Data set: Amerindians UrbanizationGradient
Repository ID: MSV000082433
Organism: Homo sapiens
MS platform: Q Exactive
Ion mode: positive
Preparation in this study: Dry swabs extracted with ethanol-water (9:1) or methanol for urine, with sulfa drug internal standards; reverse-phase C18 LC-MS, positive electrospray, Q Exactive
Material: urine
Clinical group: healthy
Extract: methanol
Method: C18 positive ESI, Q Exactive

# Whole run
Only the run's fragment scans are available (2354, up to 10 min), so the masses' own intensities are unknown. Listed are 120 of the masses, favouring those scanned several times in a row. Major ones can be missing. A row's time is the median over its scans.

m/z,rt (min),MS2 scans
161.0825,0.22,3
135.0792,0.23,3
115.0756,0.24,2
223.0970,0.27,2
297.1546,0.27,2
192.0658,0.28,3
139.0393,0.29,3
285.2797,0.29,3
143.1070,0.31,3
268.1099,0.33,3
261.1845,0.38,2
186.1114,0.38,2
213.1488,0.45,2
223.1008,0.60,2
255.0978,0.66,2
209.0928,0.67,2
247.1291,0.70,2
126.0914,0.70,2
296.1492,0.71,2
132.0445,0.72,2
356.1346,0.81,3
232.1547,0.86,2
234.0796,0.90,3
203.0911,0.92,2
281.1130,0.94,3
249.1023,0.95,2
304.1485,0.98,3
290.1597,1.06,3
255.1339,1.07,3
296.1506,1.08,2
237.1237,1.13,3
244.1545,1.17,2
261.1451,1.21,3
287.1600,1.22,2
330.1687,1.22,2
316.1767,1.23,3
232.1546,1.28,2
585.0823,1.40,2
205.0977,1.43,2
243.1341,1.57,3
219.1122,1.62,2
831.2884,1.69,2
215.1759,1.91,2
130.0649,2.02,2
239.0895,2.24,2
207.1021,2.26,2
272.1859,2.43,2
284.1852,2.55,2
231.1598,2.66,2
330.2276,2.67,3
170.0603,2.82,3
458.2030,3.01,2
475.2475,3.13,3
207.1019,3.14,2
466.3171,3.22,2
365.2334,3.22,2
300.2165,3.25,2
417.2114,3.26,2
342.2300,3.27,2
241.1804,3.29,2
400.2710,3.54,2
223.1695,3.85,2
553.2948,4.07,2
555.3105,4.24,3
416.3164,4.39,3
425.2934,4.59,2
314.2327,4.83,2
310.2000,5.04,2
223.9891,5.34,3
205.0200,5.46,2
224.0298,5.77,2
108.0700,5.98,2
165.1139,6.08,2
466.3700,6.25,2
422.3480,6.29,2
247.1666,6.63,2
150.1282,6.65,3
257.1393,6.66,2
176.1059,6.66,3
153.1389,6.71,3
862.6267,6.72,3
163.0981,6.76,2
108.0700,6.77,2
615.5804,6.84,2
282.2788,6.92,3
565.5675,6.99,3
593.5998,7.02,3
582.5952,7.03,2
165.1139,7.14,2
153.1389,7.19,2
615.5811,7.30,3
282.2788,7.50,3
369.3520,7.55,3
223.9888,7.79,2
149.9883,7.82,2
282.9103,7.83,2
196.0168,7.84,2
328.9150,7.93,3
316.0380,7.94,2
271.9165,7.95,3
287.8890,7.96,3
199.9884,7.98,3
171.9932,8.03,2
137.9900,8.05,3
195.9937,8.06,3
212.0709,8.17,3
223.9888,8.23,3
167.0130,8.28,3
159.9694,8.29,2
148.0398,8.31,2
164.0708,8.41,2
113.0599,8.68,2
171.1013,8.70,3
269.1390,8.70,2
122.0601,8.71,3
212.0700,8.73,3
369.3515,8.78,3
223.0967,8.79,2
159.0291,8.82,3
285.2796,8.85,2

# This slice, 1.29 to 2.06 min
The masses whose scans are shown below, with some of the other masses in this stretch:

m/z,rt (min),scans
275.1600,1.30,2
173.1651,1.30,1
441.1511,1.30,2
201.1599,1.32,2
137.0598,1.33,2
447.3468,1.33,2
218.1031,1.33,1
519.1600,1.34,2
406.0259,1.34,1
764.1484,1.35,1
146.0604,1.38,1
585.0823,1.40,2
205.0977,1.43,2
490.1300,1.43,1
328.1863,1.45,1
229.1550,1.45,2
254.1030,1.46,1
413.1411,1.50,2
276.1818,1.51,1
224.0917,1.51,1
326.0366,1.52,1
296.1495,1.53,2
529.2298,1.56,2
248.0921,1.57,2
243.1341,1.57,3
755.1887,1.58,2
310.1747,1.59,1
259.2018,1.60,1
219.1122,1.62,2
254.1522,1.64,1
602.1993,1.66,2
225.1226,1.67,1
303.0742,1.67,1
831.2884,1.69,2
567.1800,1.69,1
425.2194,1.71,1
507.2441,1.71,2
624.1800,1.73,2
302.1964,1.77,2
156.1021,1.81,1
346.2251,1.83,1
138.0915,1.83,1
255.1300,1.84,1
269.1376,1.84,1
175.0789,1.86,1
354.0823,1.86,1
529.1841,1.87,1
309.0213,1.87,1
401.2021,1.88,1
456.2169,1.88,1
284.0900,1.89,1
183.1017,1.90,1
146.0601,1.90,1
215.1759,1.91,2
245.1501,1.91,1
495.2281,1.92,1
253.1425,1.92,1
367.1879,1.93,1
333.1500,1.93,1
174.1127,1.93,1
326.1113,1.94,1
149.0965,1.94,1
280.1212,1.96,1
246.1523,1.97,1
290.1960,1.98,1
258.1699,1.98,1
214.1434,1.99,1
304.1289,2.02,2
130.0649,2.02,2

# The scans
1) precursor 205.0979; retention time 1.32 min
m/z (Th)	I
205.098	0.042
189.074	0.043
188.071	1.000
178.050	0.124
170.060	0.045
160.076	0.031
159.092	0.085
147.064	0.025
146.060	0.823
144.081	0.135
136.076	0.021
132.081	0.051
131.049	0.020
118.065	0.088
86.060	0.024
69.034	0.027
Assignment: Neutral formula C11H12N2O2 ([M+H]+); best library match Tryptophan, SMILES NC(Cc1c[nH]c2ccccc12)C(=O)O. Ambiguous: O=C(O)CNCc1c[nH]c2ccccc12 fits too. Belongs to Organoheterocyclic compounds / Indoles and derivatives.
Assigned peaks: 118.065 = C8H8N+ loss of C3H5NO2 | 132.081 = C9H10N+ loss of C2H3NO2 | 144.081 = C10H10N+ loss of CH3NO2 | 146.060 = C9H8NO+ loss of C2H5NO | 159.092 = C10H11N2+ loss of CH2O2 | 160.076 = C10H10NO+ loss of CH3NO | 170.060 = C11H8NO+ loss of H2O + NH3 | 188.071 = C11H10NO2+ loss of NH3 | 205.098 = C11H13N2O2+ (precursor)

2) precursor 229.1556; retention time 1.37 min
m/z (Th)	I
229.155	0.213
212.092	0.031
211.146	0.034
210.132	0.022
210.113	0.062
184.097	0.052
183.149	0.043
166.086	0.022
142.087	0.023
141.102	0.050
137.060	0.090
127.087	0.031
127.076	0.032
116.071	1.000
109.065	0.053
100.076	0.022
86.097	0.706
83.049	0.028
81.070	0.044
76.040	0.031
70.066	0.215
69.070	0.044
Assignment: C11H20N2O3, [M+H]+: H-Ile-Pro-OH or an isomer (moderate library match). CCC(C)C(N)C(=O)N1CCCC1C(=O)O The isomer Leucylproline (CC(C)CC(N)C(=O)N1CCCC1C(=O)O) fits about as well. Compound class: Carboxylic acids and derivatives.
Assigned peaks: 69.070 = C5H9+ | 70.066 = C4H8N+ | 86.097 = C5H12N+ | 116.071 = C5H10NO2+ | 229.155 = C11H21N2O3+ (precursor)

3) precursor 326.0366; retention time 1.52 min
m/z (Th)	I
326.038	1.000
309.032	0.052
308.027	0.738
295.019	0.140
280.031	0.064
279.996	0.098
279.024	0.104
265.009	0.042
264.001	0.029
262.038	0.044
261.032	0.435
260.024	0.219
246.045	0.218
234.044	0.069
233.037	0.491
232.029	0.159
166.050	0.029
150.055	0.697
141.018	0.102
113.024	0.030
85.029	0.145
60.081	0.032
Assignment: [M+H]+ of C11H11N5O3S2, probably Urothion, CSc1c(C(O)CO)sc2nc3nc(N)[nH]c(=O)c3nc12.
Candidates for C11H11N5O3S2 [M+H]+, with the chance of each: Urothion, CSc1c(C(O)CO)sc2nc3nc(N)[nH]c(=O)c3nc12 (0.77) | something else (0.23)
Assigned peaks: 85.029 = C4H5O2+ | 113.024 = C5H5O3+ | 150.055 = C8H8NO2+ | 232.029 = C9H6N5OS+ loss of C2H6O2S | 234.044 = C9H8N5OS+ loss of C2H4O2S | 246.045 = C10H8N5OS+ loss of CH4O2S | 260.024 = C10H6N5O2S+ | 261.032 = C10H7N5O2S+• | 279.024 = C10H9N5OS2+• | 279.996 = C9H6N5O2S2+ loss of C2H6O | 280.031 = C10H10N5OS2+ loss of CH2O2 | 295.019 = C10H9N5O2S2+• | 308.027 = C11H10N5O2S2+ loss of H2O | 326.038 = C11H12N5O3S2+ (precursor)

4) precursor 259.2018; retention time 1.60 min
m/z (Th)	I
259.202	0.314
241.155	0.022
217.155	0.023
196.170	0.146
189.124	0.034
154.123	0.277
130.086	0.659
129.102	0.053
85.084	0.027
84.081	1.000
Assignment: Ion formula C13H27N2O3+; adduct and structure open. Likely class: Carboxylic acids and derivatives.
Assigned peaks: 84.081 = C5H10N+ | 129.102 = C6H13N2O+ | 130.086 = C6H12NO2+ | 154.123 = C9H16NO+ | 196.170 = C12H22NO+ loss of CH5NO2 | 259.202 = C13H27N2O3+ (precursor)

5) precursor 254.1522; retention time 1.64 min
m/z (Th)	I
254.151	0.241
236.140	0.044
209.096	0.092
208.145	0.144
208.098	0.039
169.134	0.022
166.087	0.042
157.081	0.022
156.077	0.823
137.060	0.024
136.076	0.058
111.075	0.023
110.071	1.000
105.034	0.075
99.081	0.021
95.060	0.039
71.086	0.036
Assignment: [M+H]+ of C12H19N3O3; probably 2-(hexanoylamino)-3-(1H-imidazol-5-yl)propanoic acid, CCCCCC(=O)NC(Cc1cnc[nH]1)C(=O)O or a near isomer. Likely class: Carboxylic acids and derivatives.
Candidates for C12H19N3O3 [M+H]+, with the chance of each: 2-(hexanoylamino)-3-(1H-imidazol-5-yl)propanoic acid, CCCCCC(=O)NC(Cc1cnc[nH]1)C(=O)O (0.37) | His-C6:0, CCCCCC(=O)NC(Cc1ncc[nH]1)C(=O)O (0.04) | something else (0.59)
Assigned peaks: 105.034 = C7H5O+ | 110.071 = C5H8N3+ | 136.076 = C8H10NO+ | 156.077 = C6H10N3O2+ loss of C6H10O | 166.087 = C9H12NO2+ loss of C3H8N2O | 208.145 = C11H18N3O+ loss of CH2O2 | 236.140 = C12H18N3O2+ loss of H2O | 254.151 = C12H20N3O3+ (precursor)

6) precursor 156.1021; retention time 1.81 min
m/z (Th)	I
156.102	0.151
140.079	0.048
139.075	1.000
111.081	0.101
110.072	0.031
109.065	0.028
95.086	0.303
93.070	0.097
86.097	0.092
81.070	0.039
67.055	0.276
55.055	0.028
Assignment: Level 3: related to the [M+H-H2O]+ ion of a known compound, CC1CCC(CN)(CC(=O)O)C1, with +O -CH2 (+1.9793 Da). 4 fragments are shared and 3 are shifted. That gives C8H14NO2+. The scaffold is a hypothesis.
Assigned peaks: 67.055 = C5H7+ loss of C3H7NO2 | 81.070 = C6H9+ loss of C2H5NO2 | 93.070 = C7H9+ loss of CH5NO2 | 95.086 = C7H11+ loss of CH3NO2 | 111.081 = C7H11O+ loss of CH3NO | 139.075 = C8H11O2+ loss of NH3 | 156.102 = C8H14NO2+ (precursor)

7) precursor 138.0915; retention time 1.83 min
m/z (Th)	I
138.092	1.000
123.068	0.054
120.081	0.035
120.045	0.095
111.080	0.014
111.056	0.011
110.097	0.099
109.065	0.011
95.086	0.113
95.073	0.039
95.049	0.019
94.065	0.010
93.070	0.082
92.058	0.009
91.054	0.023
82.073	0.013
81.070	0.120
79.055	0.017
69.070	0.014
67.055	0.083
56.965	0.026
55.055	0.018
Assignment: Ion formula C8H12NO+; adduct and structure open.
Assigned peaks: 55.055 = C4H7+ loss of C4H5NO | 67.055 = C5H7+ loss of C3H5NO | 69.070 = C5H9+ loss of C3H3NO | 79.055 = C6H7+ loss of C2H5NO | 81.070 = C6H9+ loss of C2H3NO | 91.054 = C7H7+ loss of CH5NO | 93.070 = C7H9+ loss of CH3NO | 94.065 = C6H8N+ loss of C2H4O | 95.049 = C6H7O+ loss of C2H5N | 95.086 = C7H11+ loss of HNCO | 109.065 = C7H9O+ loss of CH3N | 110.097 = C7H12N+ loss of CO | 111.080 = C7H11O+ loss of HCN | 120.081 = C8H10N+ loss of H2O | 123.068 = C7H9NO+• | 138.092 = C8H12NO+ (precursor)

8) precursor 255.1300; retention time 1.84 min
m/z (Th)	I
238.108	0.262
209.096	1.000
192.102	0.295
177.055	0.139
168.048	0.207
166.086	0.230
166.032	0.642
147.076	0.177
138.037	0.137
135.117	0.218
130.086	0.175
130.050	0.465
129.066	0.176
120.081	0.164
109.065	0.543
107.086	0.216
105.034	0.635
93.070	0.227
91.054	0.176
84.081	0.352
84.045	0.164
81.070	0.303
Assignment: By mass alone: 147.076 C5H11N2O3+, 130.050 C5H8NO3+, 129.066 C5H9N2O2+, 84.081 C5H10N+, 84.045 C4H6NO+, 81.070 C6H9+. Commonly read as 84.081 (lysine or pipecolate immonium), 84.045 (glutamate or glutamine fragment), though other structures fit. No formula scored well. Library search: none.

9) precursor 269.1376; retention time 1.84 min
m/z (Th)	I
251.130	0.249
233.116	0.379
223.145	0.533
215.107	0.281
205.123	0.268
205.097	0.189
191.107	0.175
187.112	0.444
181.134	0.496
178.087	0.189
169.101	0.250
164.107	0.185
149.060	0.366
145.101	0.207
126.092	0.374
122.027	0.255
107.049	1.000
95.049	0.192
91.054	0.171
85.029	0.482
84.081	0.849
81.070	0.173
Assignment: Mass differences fit 2 H2O to 233.116, 3 H2O to 215.107, CH2O2 + H2O to 205.123. By mass alone: 169.101 C13H13+, 145.101 C11H13+, 91.054 C7H7+, 85.029 C4H5O2+, 84.081 C5H10N+, 81.070 C6H9+. Commonly read as 91.054 (benzyl or tropylium), 84.081 (lysine or pipecolate immonium), though other structures fit. No formula scored well. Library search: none.

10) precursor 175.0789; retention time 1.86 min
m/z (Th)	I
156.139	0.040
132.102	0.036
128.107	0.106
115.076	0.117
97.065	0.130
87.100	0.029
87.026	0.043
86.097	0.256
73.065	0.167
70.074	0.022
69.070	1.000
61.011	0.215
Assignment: By mass alone: 73.065 C4H9O+, 69.070 C5H9+. No formula scored well. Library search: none.

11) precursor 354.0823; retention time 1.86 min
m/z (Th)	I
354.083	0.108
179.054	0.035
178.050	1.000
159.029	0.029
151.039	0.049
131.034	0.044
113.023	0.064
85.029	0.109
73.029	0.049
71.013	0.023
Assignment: Ion formula C15H16NO9+; adduct and structure open. Likely class: Organooxygen compounds.
Assigned peaks: 73.029 = C3H5O2+ | 85.029 = C4H5O2+ | 113.023 = C5H5O3+ | 131.034 = C5H7O4+ | 151.039 = C8H7O3+ | 178.050 = C9H8NO3+ | 354.083 = C15H16NO9+ (precursor)

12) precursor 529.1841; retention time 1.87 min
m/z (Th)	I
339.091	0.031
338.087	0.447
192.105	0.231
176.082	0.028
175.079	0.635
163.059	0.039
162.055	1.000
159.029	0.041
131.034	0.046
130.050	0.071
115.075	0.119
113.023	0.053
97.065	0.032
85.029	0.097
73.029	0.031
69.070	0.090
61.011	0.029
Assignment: By mass alone: 130.050 C5H8NO3+, 113.023 C5H5O3+, 85.029 C4H5O2+, 69.070 C5H9+. Ranked ion formulas (unconfirmed): C23H33N2O10S+ 0.11. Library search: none.

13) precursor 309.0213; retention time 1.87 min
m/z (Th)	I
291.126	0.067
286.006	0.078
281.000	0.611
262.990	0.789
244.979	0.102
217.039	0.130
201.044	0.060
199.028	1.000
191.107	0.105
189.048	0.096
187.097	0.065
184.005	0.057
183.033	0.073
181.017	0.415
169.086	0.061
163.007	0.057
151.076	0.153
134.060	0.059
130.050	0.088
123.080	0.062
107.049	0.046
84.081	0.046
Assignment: Reads as calcium adduct ion (CaC11H13N2O4S+).

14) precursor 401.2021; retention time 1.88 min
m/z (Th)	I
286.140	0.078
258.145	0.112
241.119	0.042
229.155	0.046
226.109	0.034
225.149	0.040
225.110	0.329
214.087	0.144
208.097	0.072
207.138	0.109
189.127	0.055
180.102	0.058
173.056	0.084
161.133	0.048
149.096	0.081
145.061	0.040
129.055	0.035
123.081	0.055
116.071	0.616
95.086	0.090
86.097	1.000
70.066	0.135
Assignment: C17H29N4O7+; most likely C17H28N4O7 as [M+H]+. No structure assigned.
Assigned peaks: 70.066 = C4H8N+ | 86.097 = C5H12N+ | 95.086 = C7H11+ | 116.071 = C5H10NO2+ | 123.081 = C8H11O+ | 149.096 = C10H13O+ | 161.133 = C12H17+ | 173.056 = C6H9N2O4+ | 180.102 = C10H14NO2+ | 189.127 = C13H17O+ | 207.138 = C13H19O2+ | 208.097 = C11H14NO3+ | 214.087 = C13H12NO2+ | 225.110 = C10H15N3O3+• | 229.155 = C11H21N2O3+ | 241.119 = C11H17N2O4+ | 258.145 = C11H20N3O4+ | 286.140 = C12H20N3O5+

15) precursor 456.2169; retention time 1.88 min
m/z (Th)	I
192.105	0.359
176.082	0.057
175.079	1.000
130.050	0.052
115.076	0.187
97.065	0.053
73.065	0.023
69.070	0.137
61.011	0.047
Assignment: By mass alone: 130.050 C5H8NO3+, 69.070 C5H9+. Ranked ion formulas (unconfirmed): C21H34N3O6S+ 0.33. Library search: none.

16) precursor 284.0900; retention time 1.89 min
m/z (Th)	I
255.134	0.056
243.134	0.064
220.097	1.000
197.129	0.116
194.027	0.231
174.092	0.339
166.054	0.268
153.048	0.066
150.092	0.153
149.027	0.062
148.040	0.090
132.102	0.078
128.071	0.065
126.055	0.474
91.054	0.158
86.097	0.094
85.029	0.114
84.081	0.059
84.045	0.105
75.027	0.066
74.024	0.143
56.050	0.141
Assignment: By mass alone: 91.054 C7H7+, 86.097 C5H12N+, 85.029 C4H5O2+, 84.081 C5H10N+, 84.045 C4H6NO+, 74.024 C2H4NO2+, 56.050 C3H6N+. Commonly read as 91.054 (benzyl or tropylium), though other structures fit. No formula scored well. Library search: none.

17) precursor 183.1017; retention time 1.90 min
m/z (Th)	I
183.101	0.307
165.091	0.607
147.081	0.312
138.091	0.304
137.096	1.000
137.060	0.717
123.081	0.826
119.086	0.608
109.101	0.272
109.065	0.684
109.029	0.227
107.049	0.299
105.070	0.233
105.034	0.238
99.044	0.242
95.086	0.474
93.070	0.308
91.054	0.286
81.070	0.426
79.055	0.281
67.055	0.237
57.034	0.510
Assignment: Mass differences fit CH2O2 to 137.096, C2H6O to 137.060, C2H4O2 to 123.081, CH2O2 + H2O to 119.086. By mass alone: 119.086 C9H11+, 109.101 C8H13+, 105.070 C8H9+, 95.086 C7H11+, 93.070 C7H9+, 91.054 C7H7+, 81.070 C6H9+, 79.055 C6H7+, 67.055 C5H7+, 57.034 C3H5O+. Commonly read as 91.054 (benzyl or tropylium), though other structures fit. No formula scored well. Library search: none.

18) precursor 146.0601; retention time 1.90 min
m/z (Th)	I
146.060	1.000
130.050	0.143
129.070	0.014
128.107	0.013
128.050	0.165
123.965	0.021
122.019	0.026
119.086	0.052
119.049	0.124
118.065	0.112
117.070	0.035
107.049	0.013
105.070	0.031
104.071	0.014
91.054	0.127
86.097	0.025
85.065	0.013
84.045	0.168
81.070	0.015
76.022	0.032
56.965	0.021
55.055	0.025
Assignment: Ion formula C9H8NO+; adduct and structure open.

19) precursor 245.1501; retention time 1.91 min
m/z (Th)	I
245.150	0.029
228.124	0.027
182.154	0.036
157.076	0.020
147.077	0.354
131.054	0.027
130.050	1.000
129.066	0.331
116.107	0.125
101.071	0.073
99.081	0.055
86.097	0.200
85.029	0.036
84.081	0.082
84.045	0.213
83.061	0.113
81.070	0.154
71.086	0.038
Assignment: Tentatively isocaproylglutamine, CC(C)CCC(=O)NC(CCC(N)=O)C(=O)O (C11H20N2O4, [M+H]+). Likely class: Carboxylic acids and derivatives.
Candidates for C11H20N2O4 [M+H]+, with the chance of each: isocaproylglutamine, CC(C)CCC(=O)NC(CCC(N)=O)C(=O)O (0.60) | hexanoylglutamine, CCCCCC(=O)NC(CCC(N)=O)C(=O)O (0.17) | something else (0.23)
Assigned peaks: 81.070 = C6H9+ | 83.061 = C4H7N2+ | 84.045 = C4H6NO+ | 84.081 = C5H10N+ | 86.097 = C5H12N+ | 99.081 = C6H11O+ | 101.071 = C4H9N2O+ | 116.107 = C6H14NO+ | 129.066 = C5H9N2O2+ | 130.050 = C5H8NO3+ | 147.077 = C5H11N2O3+ loss of C6H10O | 245.150 = C11H21N2O4+ (precursor)

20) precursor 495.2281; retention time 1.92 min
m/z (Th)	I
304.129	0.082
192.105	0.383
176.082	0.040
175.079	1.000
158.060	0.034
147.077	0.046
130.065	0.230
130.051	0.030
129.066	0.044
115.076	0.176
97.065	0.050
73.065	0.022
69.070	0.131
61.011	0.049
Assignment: By mass alone: 130.065 C9H8N+, 69.070 C5H9+. Commonly read as 130.065 (indole methylene), though other structures fit. No formula scored well. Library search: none.

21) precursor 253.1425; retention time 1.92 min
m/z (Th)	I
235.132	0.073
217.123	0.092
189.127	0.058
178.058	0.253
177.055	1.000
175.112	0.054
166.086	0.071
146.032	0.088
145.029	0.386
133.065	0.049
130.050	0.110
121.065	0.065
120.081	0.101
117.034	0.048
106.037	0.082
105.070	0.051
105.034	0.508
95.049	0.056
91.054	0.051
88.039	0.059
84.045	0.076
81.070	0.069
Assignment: By mass alone: 120.081 C8H10N+, 105.070 C8H9+, 91.054 C7H7+, 88.039 C3H6NO2+, 81.070 C6H9+. Ranked ion formulas (unconfirmed): C14H21O4+ 0.27. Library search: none.

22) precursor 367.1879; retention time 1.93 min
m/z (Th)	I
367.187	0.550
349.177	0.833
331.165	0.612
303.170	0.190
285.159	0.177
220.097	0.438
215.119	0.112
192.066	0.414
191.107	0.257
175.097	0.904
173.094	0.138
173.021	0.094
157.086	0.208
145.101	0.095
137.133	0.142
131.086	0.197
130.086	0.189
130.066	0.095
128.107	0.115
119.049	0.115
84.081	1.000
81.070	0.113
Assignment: Ion formula probably C18H27N2O6+.
Assigned peaks: 81.070 = C6H9+ | 84.081 = C5H10N+ | 119.049 = C8H7O+ | 128.107 = C7H14NO+ | 130.066 = C9H8N+ | 130.086 = C6H12NO2+ | 131.086 = C10H11+ | 137.133 = C10H17+ | 145.101 = C11H13+ | 157.086 = C8H13O3+ | 173.021 = C5H5N2O5+ | 175.097 = C8H15O4+ | 191.107 = C12H15O2+ | 192.066 = C10H10NO3+ | 215.119 = C13H15N2O+ | 220.097 = C12H14NO3+ | 285.159 = C17H21N2O2+ | 303.170 = C17H23N2O3+ loss of CH2O2 + H2O | 331.165 = C18H23N2O4+ loss of 2 H2O | 349.177 = C18H25N2O5+ loss of H2O | 367.187 = C18H27N2O6+ (precursor)

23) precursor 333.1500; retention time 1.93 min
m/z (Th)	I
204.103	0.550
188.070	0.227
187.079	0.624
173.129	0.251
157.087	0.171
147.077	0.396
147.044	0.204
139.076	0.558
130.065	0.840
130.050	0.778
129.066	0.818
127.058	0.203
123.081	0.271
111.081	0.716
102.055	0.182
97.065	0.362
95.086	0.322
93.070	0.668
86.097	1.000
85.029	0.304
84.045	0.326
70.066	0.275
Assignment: By mass alone: 157.087 C8H13O3+, 130.065 C9H8N+, 130.050 C5H8NO3+, 129.066 C5H9N2O2+, 102.055 C4H8NO2+, 95.086 C7H11+, 93.070 C7H9+, 86.097 C5H12N+, 85.029 C4H5O2+, 84.045 C4H6NO+, 70.066 C4H8N+. Commonly read as 130.065 (indole methylene), 86.097 (leucine or isoleucine immonium), 84.045 (glutamate or glutamine fragment), though other structures fit. No formula scored well. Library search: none.

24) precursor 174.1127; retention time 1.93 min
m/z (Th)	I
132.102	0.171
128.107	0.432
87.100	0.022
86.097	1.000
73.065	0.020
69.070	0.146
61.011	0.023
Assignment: Tentatively N-acetyl-l-leucine, CC(=O)NC(CC(C)C)C(=O)O or a related isomer (C8H15NO3, [M+H]+). Likely class: Carboxylic acids and derivatives.
Assigned peaks: 69.070 = C5H9+ | 86.097 = C5H12N+ loss of C3H4O3 | 128.107 = C7H14NO+ loss of CH2O2 | 132.102 = C6H14NO2+ loss of C2H2O

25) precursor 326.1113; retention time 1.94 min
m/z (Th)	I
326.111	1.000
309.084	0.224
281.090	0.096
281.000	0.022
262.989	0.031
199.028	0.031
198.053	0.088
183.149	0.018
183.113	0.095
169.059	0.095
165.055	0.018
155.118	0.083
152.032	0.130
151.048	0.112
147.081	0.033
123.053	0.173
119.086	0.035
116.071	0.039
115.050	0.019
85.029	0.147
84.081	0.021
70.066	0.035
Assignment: Ion formula probably C15H17N3NaO4+.
Candidates for C15H17N3O4 [M+Na]+, with the chance of each: indol-3-ylacetylglutamine, NC(=O)CCC(NC(=O)Cc1c[nH]c2ccccc12)C(=O)O (0.35) | something else (0.65)
Assigned peaks: 70.066 = C4H8N+ | 84.081 = C5H10N+ | 85.029 = C4H5O2+ | 115.050 = C4H7N2O2+ | 116.071 = C5H10NO2+ | 119.086 = C9H11+ | 123.053 = C4H8N2NaO+ | 147.081 = C10H11O+ | 151.048 = C5H8N2NaO2+ | 152.032 = C5H7NNaO3+ | 165.055 = C9H9O3+ | 169.059 = C5H10N2NaO3+ | 183.113 = C9H15N2O2+ | 198.053 = C10H9NNaO2+ | 281.090 = C14H14N2NaO3+ loss of CH3NO | 309.084 = C15H14N2NaO4+ loss of NH3 | 326.111 = C15H17N3NaO4+ (precursor)

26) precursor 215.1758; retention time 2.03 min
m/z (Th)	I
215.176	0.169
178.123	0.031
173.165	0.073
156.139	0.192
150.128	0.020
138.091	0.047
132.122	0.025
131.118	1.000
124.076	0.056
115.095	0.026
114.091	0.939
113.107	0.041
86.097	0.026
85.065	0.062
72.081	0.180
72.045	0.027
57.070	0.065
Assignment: C11H23N2O2+; most likely C11H22N2O2 as [M+H]+. No structure assigned.
Assigned peaks: 57.070 = C4H9+ | 72.081 = C4H10N+ | 85.065 = C5H9O+ | 113.107 = C6H13N2+ | 114.091 = C6H12NO+ | 131.118 = C6H15N2O+ loss of C5H8O | 138.091 = C8H12NO+ | 156.139 = C9H18NO+ loss of C2H5NO | 173.165 = C9H21N2O+ loss of C2H2O | 215.176 = C11H23N2O2+ (precursor)

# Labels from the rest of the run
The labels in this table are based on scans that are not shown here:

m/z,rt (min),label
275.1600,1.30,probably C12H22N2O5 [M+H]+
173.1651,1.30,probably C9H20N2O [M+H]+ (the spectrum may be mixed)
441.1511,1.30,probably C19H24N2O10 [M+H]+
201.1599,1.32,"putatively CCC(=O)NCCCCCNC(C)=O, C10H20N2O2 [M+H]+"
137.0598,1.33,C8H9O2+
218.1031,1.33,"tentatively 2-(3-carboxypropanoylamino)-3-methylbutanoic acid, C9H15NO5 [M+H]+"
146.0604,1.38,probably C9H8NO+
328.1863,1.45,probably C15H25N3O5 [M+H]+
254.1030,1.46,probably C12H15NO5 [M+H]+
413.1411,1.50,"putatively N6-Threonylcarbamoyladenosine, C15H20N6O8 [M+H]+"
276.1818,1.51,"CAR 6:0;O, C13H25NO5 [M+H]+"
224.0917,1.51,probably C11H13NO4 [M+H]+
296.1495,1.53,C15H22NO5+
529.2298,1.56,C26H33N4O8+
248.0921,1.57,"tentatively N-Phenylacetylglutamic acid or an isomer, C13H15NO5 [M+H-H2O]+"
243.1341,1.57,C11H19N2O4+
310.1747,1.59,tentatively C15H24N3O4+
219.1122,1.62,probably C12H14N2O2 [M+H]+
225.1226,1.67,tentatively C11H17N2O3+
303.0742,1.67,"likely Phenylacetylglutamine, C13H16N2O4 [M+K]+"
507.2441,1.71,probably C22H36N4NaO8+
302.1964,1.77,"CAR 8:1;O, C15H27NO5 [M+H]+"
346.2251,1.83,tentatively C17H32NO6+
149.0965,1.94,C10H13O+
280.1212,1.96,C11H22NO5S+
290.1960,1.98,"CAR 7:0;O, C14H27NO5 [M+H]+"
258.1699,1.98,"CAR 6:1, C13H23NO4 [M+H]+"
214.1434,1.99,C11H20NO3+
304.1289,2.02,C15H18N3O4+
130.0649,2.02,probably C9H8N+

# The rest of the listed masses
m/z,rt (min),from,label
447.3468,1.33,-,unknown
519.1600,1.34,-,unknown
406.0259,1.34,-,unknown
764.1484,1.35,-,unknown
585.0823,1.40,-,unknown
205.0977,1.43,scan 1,"putatively Tryptophan or an isomer, C11H12N2O2 [M+H]+"
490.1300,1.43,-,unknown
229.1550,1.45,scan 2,"tentatively H-Ile-Pro-OH or an isomer, C11H20N2O3 [M+H]+"
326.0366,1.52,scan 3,"likely Urothion, C11H11N5O3S2 [M+H]+"
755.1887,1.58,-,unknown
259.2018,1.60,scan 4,C13H27N2O3+
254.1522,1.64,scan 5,"likely 2-(hexanoylamino)-3-(1H-imidazol-5-yl)propanoic acid or an isomer, C12H19N3O3 [M+H]+"
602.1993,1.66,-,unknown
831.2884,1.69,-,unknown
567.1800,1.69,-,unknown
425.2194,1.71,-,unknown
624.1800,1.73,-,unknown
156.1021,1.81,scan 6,C8H14NO2+
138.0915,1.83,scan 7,C8H12NO+
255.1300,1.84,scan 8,unknown
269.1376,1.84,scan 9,unknown
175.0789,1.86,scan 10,unknown
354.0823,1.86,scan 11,C15H16NO9+
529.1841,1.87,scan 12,unknown
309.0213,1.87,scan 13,probably a calcium adduct ion
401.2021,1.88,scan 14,probably C17H28N4O7 [M+H]+
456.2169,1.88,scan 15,unknown
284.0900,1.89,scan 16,unknown
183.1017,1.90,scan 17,unknown
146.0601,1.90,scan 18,probably C9H8NO+
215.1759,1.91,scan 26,probably C11H22N2O2 [M+H]+
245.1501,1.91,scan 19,"tentatively isocaproylglutamine, C11H20N2O4 [M+H]+"
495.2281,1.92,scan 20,unknown
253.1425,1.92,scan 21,unknown
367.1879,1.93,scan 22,tentatively C18H27N2O6+
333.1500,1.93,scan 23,unknown
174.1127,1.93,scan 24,"tentatively N-acetyl-l-leucine or an isomer, C8H15NO3 [M+H]+"
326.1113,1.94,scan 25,tentatively C15H17N3NaO4+
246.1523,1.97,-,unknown